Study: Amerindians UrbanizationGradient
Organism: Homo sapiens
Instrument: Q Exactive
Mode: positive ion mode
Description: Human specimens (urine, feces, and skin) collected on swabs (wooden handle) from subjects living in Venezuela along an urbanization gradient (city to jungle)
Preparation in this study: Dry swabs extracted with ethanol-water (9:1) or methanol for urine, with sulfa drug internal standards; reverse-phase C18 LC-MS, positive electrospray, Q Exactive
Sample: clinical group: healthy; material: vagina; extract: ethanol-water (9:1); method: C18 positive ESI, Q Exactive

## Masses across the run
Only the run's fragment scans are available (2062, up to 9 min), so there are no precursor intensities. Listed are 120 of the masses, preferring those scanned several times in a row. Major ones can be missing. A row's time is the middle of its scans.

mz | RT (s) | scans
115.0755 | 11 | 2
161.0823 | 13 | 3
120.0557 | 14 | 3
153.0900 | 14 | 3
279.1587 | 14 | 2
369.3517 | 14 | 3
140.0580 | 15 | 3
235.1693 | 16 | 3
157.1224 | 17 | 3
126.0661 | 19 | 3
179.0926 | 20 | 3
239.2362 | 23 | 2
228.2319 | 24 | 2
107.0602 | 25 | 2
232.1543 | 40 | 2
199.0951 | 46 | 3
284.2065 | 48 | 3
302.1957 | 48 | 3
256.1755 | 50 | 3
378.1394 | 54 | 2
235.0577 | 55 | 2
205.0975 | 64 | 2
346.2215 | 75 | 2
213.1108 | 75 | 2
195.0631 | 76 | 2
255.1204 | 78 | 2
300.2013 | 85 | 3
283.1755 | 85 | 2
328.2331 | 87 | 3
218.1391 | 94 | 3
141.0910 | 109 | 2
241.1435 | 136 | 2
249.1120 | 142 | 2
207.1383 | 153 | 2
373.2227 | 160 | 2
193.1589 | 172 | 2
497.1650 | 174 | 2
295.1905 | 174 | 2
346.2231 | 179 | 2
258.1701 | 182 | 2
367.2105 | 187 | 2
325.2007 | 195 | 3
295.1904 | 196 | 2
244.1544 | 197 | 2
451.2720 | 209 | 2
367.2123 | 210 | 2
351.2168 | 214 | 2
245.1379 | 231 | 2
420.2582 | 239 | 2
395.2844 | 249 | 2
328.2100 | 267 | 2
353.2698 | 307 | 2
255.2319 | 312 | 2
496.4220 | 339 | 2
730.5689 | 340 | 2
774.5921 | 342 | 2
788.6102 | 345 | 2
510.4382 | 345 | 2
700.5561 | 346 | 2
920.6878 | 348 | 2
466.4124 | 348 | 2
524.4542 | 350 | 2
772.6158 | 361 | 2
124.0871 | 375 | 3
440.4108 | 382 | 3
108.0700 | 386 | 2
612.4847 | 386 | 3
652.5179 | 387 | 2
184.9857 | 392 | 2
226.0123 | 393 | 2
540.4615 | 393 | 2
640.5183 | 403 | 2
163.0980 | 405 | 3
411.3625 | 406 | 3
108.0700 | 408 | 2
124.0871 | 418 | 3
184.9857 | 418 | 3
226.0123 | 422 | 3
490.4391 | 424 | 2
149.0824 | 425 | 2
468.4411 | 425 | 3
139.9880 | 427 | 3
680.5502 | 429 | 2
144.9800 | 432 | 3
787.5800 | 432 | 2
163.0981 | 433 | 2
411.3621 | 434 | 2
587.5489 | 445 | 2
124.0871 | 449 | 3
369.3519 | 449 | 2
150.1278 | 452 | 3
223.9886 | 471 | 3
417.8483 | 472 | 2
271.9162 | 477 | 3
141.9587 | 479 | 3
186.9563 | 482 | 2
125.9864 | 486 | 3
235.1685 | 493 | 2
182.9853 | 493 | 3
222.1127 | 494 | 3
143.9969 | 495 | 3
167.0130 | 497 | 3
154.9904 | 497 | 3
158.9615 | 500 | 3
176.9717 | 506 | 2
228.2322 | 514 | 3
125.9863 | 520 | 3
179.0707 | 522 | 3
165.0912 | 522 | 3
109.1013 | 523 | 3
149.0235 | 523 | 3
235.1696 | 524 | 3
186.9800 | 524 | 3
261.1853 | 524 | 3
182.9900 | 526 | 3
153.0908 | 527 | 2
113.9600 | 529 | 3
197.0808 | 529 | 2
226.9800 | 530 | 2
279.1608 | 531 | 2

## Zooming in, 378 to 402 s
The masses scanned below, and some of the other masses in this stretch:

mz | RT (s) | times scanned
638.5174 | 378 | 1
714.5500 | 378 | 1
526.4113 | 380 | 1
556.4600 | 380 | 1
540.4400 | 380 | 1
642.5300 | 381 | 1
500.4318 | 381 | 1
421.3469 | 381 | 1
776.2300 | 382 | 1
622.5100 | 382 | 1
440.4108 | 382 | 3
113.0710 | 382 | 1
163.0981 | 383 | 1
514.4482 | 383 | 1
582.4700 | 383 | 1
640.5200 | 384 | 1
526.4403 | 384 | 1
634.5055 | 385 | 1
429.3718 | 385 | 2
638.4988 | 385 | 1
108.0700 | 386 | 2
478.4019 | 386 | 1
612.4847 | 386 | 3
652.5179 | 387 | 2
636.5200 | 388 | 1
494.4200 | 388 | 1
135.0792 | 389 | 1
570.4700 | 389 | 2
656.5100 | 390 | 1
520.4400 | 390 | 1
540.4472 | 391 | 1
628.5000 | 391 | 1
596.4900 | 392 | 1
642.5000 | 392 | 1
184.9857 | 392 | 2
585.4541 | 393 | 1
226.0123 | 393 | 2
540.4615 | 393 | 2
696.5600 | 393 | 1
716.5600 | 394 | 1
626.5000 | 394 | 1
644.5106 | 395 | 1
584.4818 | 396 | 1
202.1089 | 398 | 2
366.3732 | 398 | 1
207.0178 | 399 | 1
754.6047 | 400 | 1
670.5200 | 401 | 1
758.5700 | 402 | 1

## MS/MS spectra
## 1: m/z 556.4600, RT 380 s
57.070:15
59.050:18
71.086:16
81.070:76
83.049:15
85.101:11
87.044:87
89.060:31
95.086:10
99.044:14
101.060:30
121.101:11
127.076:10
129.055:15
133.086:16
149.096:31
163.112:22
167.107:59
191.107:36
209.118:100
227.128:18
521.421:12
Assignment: Ion C32H62NO6+, likely [M+NH4]+ of C32H58O6; structure open.
Peak assignments:
- 57.070 C4H9+
- 59.050 C3H7O+
- 71.086 C5H11+
- 81.070 C6H9+
- 83.049 C5H7O+
- 85.101 C6H13+
- 87.044 C4H7O2+
- 95.086 C7H11+
- 99.044 C5H7O2+
- 101.060 C5H9O2+
- 127.076 C7H11O2+
- 129.055 C6H9O3+
- 149.096 C10H13O+
- 163.112 C11H15O+
- 167.107 C10H15O2+
- 191.107 C12H15O2+
- 209.118 C12H17O3+
- 227.128 C12H19O4+
- 521.421 C32H57O5+ (loss of H2O + NH3)

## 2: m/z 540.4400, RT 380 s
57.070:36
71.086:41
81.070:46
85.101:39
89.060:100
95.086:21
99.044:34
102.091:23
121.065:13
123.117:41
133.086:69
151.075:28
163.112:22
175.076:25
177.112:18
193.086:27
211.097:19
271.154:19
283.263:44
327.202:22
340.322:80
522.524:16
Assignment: By mass alone: 123.117 C9H15+, 99.044 C5H7O2+, 95.086 C7H11+, 89.060 C4H9O2+, 85.101 C6H13+, 81.070 C6H9+, 71.086 C5H11+, 57.070 C4H9+. Possible markers: 89.060 (polyethylene glycol unit).

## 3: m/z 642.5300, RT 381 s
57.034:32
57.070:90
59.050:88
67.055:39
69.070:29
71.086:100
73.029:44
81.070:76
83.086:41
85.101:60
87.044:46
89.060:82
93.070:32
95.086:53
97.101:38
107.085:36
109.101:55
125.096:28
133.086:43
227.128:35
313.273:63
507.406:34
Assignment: Best ion formula, uncertain: C37H72NO7+.
Peak assignments:
- 57.034 C3H5O+
- 57.070 C4H9+
- 59.050 C3H7O+
- 67.055 C5H7+
- 69.070 C5H9+
- 71.086 C5H11+
- 73.029 C3H5O2+
- 81.070 C6H9+
- 83.086 C6H11+
- 85.101 C6H13+
- 87.044 C4H7O2+
- 93.070 C7H9+
- 95.086 C7H11+
- 97.101 C7H13+
- 107.085 C8H11+
- 109.101 C8H13+
- 125.096 C8H13O+
- 227.128 C12H19O4+
- 313.273 C19H37O3+

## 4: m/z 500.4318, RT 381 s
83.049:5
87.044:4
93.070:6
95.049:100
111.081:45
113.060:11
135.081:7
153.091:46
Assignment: Ranked ion formulas (unconfirmed): C29H58NO5+ 0.84. If C29H58NO5+: fragment formulas: 153.091 C9H13O2+, 135.081 C9H11O+, 113.060 C6H9O2+, 111.081 C7H11O+, 95.049 C6H7O+, 93.070 C7H9+, 87.044 C4H7O2+, 83.049 C5H7O+.

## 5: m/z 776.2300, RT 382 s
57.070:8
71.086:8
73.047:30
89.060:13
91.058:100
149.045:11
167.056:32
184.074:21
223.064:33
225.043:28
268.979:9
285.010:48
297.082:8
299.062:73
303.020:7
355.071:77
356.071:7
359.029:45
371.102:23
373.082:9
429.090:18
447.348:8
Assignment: Likely siloxane background ion.

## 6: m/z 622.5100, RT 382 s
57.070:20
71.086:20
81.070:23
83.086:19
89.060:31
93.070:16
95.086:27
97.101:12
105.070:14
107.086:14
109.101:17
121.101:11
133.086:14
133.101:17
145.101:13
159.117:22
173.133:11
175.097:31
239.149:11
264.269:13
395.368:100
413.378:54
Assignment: By mass alone: 173.133 C13H17+, 159.117 C12H15+, 145.101 C11H13+, 133.101 C10H13+, 133.086 C6H13O3+, 109.101 C8H13+, 107.086 C8H11+, 105.070 C8H9+, 97.101 C7H13+, 95.086 C7H11+, 93.070 C7H9+, 89.060 C4H9O2+, 83.086 C6H11+, 81.070 C6H9+, 71.086 C5H11+, 57.070 C4H9+. Possible markers: 89.060 (polyethylene glycol unit).

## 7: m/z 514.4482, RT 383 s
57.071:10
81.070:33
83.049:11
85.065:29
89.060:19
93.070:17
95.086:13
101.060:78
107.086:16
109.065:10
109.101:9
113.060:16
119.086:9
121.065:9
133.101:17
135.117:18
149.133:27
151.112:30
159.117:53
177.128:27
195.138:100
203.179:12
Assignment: Ranked ion formulas (unconfirmed): C30H60NO5+ 0.77. If C30H60NO5+: assigned ions: 203.179 C15H23+, 195.138 C12H19O2+, 177.128 C12H17O+, 159.117 C12H15+, 151.112 C10H15O+, 149.133 C11H17+, 135.117 C10H15+, 133.101 C10H13+, 121.065 C8H9O+, 119.086 C9H11+, 113.060 C6H9O2+, 109.101 C8H13+, 109.065 C7H9O+, 107.086 C8H11+, 101.060 C5H9O2+, 95.086 C7H11+, 93.070 C7H9+, 85.065 C5H9O+, 83.049 C5H7O+, 81.070 C6H9+, 57.071 C4H9+.

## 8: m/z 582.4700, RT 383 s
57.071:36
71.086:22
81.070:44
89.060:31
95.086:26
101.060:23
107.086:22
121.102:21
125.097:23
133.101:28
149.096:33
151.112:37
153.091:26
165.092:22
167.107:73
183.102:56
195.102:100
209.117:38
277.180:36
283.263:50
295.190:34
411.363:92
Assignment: By mass alone: 151.112 C10H15O+, 149.096 C10H13O+, 133.101 C10H13+, 125.097 C8H13O+, 107.086 C8H11+, 95.086 C7H11+, 89.060 C4H9O2+, 81.070 C6H9+, 71.086 C5H11+, 57.071 C4H9+. Possible markers: 89.060 (polyethylene glycol unit).

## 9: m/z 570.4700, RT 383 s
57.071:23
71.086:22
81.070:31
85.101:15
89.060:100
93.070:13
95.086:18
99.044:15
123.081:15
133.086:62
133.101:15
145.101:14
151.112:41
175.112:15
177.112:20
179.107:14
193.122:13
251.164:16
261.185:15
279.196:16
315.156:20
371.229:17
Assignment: By mass alone: 151.112 C10H15O+, 145.101 C11H13+, 133.101 C10H13+, 133.086 C6H13O3+, 123.081 C8H11O+, 95.086 C7H11+, 93.070 C7H9+, 89.060 C4H9O2+, 85.101 C6H13+, 81.070 C6H9+, 71.086 C5H11+, 57.071 C4H9+. Possible markers: 133.086 (polyethylene glycol unit), 89.060 (polyethylene glycol unit).

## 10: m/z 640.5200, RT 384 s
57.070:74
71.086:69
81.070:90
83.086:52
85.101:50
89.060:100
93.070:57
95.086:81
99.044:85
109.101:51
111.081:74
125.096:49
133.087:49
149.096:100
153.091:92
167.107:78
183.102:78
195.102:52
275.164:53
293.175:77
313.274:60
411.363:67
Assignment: By mass alone: 149.096 C10H13O+, 133.087 C6H13O3+, 125.096 C8H13O+, 111.081 C7H11O+, 109.101 C8H13+, 99.044 C5H7O2+, 95.086 C7H11+, 93.070 C7H9+, 89.060 C4H9O2+, 85.101 C6H13+, 83.086 C6H11+, 81.070 C6H9+, 71.086 C5H11+, 57.070 C4H9+. Possible markers: 133.087 (polyethylene glycol unit), 89.060 (polyethylene glycol unit).

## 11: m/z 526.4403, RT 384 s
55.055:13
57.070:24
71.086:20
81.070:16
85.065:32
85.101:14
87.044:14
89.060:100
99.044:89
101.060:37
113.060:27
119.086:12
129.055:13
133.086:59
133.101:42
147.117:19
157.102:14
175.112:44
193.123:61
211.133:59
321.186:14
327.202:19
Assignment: By mass alone: 157.102 C12H13+, 147.117 C11H15+, 133.101 C10H13+, 119.086 C9H11+, 113.060 C6H9O2+, 101.060 C5H9O2+, 89.060 C4H9O2+, 87.044 C4H7O2+, 85.101 C6H13+, 85.065 C5H9O+, 81.070 C6H9+, 71.086 C5H11+, 57.070 C4H9+, 55.055 C4H7+. Possible markers: 89.060 (polyethylene glycol unit).

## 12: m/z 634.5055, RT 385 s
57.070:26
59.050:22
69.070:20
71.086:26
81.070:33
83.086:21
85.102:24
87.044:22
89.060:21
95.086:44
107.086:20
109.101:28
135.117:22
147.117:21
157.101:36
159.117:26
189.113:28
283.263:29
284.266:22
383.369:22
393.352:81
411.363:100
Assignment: By mass alone: 159.117 C12H15+, 157.101 C12H13+, 147.117 C11H15+, 135.117 C10H15+, 109.101 C8H13+, 107.086 C8H11+, 95.086 C7H11+, 89.060 C4H9O2+, 87.044 C4H7O2+, 85.102 C6H13+, 83.086 C6H11+, 81.070 C6H9+, 71.086 C5H11+, 69.070 C5H9+, 59.050 C3H7O+, 57.070 C4H9+. Possible markers: 89.060 (polyethylene glycol unit).

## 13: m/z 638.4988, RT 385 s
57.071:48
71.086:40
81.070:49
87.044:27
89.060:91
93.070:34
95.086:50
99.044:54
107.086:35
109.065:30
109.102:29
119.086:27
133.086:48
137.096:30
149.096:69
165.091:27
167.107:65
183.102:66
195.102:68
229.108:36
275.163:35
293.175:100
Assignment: Best ion formula, uncertain: C37H68NO7+.
Peak assignments:
- 57.071 C4H9+
- 71.086 C5H11+
- 81.070 C6H9+
- 87.044 C4H7O2+
- 93.070 C7H9+
- 95.086 C7H11+
- 99.044 C5H7O2+
- 107.086 C8H11+
- 109.065 C7H9O+
- 109.102 C8H13+
- 119.086 C9H11+
- 137.096 C9H13O+
- 149.096 C10H13O+
- 165.091 C10H13O2+
- 167.107 C10H15O2+
- 183.102 C10H15O3+
- 195.102 C11H15O3+
- 229.108 C11H17O5+
- 275.163 C17H23O3+
- 293.175 C17H25O4+

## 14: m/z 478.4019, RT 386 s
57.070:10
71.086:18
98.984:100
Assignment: By mass alone: 71.086 C5H11+, 57.070 C4H9+. Ranked ion formulas (unconfirmed): C26H57NO4P+ 0.32.

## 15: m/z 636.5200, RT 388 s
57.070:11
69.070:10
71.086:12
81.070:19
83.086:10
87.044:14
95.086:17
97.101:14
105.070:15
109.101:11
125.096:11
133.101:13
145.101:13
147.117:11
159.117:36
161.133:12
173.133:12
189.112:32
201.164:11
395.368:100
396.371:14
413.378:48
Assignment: Best ion formula, uncertain: C38H70NO6+.
Peak assignments:
- 57.070 C4H9+
- 69.070 C5H9+
- 71.086 C5H11+
- 81.070 C6H9+
- 83.086 C6H11+
- 87.044 C4H7O2+
- 95.086 C7H11+
- 97.101 C7H13+
- 105.070 C8H9+
- 109.101 C8H13+
- 125.096 C8H13O+
- 133.101 C10H13+
- 145.101 C11H13+
- 147.117 C11H15+
- 159.117 C12H15+
- 161.133 C12H17+
- 173.133 C13H17+
- 189.112 C9H17O4+
- 201.164 C15H21+
- 413.378 C29H49O+

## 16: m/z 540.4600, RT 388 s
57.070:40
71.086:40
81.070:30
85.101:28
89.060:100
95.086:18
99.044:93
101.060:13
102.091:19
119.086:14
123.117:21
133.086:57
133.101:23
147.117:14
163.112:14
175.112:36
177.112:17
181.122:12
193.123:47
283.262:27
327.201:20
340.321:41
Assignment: By mass alone: 147.117 C11H15+, 133.101 C10H13+, 123.117 C9H15+, 119.086 C9H11+, 101.060 C5H9O2+, 95.086 C7H11+, 89.060 C4H9O2+, 85.101 C6H13+, 81.070 C6H9+, 71.086 C5H11+, 57.070 C4H9+. Possible markers: 89.060 (polyethylene glycol unit).

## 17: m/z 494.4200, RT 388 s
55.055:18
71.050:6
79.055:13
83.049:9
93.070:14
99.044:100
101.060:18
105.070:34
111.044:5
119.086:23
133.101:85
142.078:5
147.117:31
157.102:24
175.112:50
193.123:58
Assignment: Ion C30H56NO4+, likely [M+NH4]+ of C30H52O4; structure open.
Peak assignments:
- 55.055 C4H7+
- 71.050 C4H7O+
- 79.055 C6H7+
- 83.049 C5H7O+
- 93.070 C7H9+
- 99.044 C5H7O2+
- 101.060 C5H9O2+
- 105.070 C8H9+
- 111.044 C6H7O2+
- 119.086 C9H11+
- 133.101 C10H13+
- 147.117 C11H15+
- 157.102 C12H13+
- 175.112 C12H15O+
- 193.123 C12H17O2+

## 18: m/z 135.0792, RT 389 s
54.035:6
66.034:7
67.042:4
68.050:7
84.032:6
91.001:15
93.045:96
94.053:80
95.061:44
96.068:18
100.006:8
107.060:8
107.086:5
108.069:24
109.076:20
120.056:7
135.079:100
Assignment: Neutral losses: HCN to 108.069. By mass alone: 120.056 C6H6N3+, 107.086 C8H11+, 107.060 C6H7N2+, 95.061 C5H7N2+, 93.045 C5H5N2+, 68.050 C4H6N+, 66.034 C4H4N+.

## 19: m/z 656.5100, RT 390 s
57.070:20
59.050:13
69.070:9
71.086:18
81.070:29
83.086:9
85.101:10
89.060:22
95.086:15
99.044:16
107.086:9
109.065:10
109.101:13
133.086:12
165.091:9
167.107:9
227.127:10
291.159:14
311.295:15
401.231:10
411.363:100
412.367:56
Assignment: Ion formula C37H70NO8+; adduct and structure open. Class: Fatty Acyls. This scan alone may not settle the call.
Peak assignments:
- 57.070 C4H9+
- 59.050 C3H7O+
- 69.070 C5H9+
- 71.086 C5H11+
- 81.070 C6H9+
- 83.086 C6H11+
- 85.101 C6H13+
- 95.086 C7H11+
- 99.044 C5H7O2+
- 107.086 C8H11+
- 109.065 C7H9O+
- 109.101 C8H13+
- 165.091 C10H13O2+
- 167.107 C10H15O2+
- 227.127 C12H19O4+
- 291.159 C17H23O4+
- 311.295 C20H39O2+

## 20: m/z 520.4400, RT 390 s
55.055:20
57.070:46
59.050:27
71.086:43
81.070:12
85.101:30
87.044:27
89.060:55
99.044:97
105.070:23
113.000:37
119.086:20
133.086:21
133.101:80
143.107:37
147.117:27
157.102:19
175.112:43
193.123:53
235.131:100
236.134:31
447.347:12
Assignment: By mass alone: 157.102 C12H13+, 147.117 C11H15+, 143.107 C8H15O2+, 133.101 C10H13+, 119.086 C9H11+, 105.070 C8H9+, 89.060 C4H9O2+, 87.044 C4H7O2+, 85.101 C6H13+, 81.070 C6H9+, 71.086 C5H11+, 59.050 C3H7O+, 57.070 C4H9+, 55.055 C4H7+. Possible markers: 89.060 (polyethylene glycol unit).

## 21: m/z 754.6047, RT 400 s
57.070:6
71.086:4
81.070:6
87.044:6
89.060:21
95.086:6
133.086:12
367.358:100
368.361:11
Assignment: Ion C40H84NO11+, likely [M+NH4]+ of C40H80O11; structure open.
Candidates for C40H80O11 [M+NH4]+, with the chance of each:
- CCCCCCCCCCCCCCCCCCCCCC(=O)OCCOCCOCCOCCOCCOCCOCCOCCOCCO (in silico) 0.20
- not listed 0.80
Peak assignments:
- 57.070 C4H9+
- 71.086 C5H11+
- 81.070 C6H9+
- 87.044 C4H7O2+
- 95.086 C7H11+
- 367.358 C24H47O2+

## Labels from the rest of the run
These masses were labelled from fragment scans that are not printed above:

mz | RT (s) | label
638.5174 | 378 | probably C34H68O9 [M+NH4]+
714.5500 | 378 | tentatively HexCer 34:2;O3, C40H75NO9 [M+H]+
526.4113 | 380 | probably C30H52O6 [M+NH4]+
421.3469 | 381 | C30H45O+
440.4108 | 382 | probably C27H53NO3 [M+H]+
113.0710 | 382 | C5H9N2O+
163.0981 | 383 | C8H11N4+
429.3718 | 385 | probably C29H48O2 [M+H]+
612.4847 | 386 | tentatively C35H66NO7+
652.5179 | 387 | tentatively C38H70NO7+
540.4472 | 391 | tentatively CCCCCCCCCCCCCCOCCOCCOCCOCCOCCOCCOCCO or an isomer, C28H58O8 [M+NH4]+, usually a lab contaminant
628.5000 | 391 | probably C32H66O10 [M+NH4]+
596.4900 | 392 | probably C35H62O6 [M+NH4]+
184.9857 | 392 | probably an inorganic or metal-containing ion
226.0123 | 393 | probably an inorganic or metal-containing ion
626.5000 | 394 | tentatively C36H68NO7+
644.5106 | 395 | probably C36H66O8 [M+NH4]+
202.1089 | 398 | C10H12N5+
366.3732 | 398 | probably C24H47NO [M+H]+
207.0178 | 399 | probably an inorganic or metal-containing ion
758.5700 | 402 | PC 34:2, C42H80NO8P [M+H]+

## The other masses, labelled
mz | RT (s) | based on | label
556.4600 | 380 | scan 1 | probably C32H58O6 [M+NH4]+
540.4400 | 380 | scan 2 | no label
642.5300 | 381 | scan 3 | tentatively C37H72NO7+
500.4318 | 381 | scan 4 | no label
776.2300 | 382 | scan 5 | probably a siloxane background ion
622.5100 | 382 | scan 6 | no label
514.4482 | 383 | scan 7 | no label
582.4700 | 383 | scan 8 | no label
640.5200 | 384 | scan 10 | no label
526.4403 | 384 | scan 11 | no label
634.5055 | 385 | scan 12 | no label
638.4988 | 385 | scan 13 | tentatively C37H68NO7+
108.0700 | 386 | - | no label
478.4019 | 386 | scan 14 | no label
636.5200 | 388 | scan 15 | tentatively C38H70NO6+
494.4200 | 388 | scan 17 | probably C30H52O4 [M+NH4]+
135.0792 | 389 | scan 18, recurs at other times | no label (perhaps background, or a peak's tail)
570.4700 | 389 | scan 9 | no label
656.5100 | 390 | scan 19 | probably C37H70NO8+
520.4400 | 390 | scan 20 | no label
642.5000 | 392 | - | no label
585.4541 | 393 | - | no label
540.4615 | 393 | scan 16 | no label
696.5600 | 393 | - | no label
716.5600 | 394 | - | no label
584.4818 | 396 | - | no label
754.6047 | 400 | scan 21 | probably C40H80O11 [M+NH4]+
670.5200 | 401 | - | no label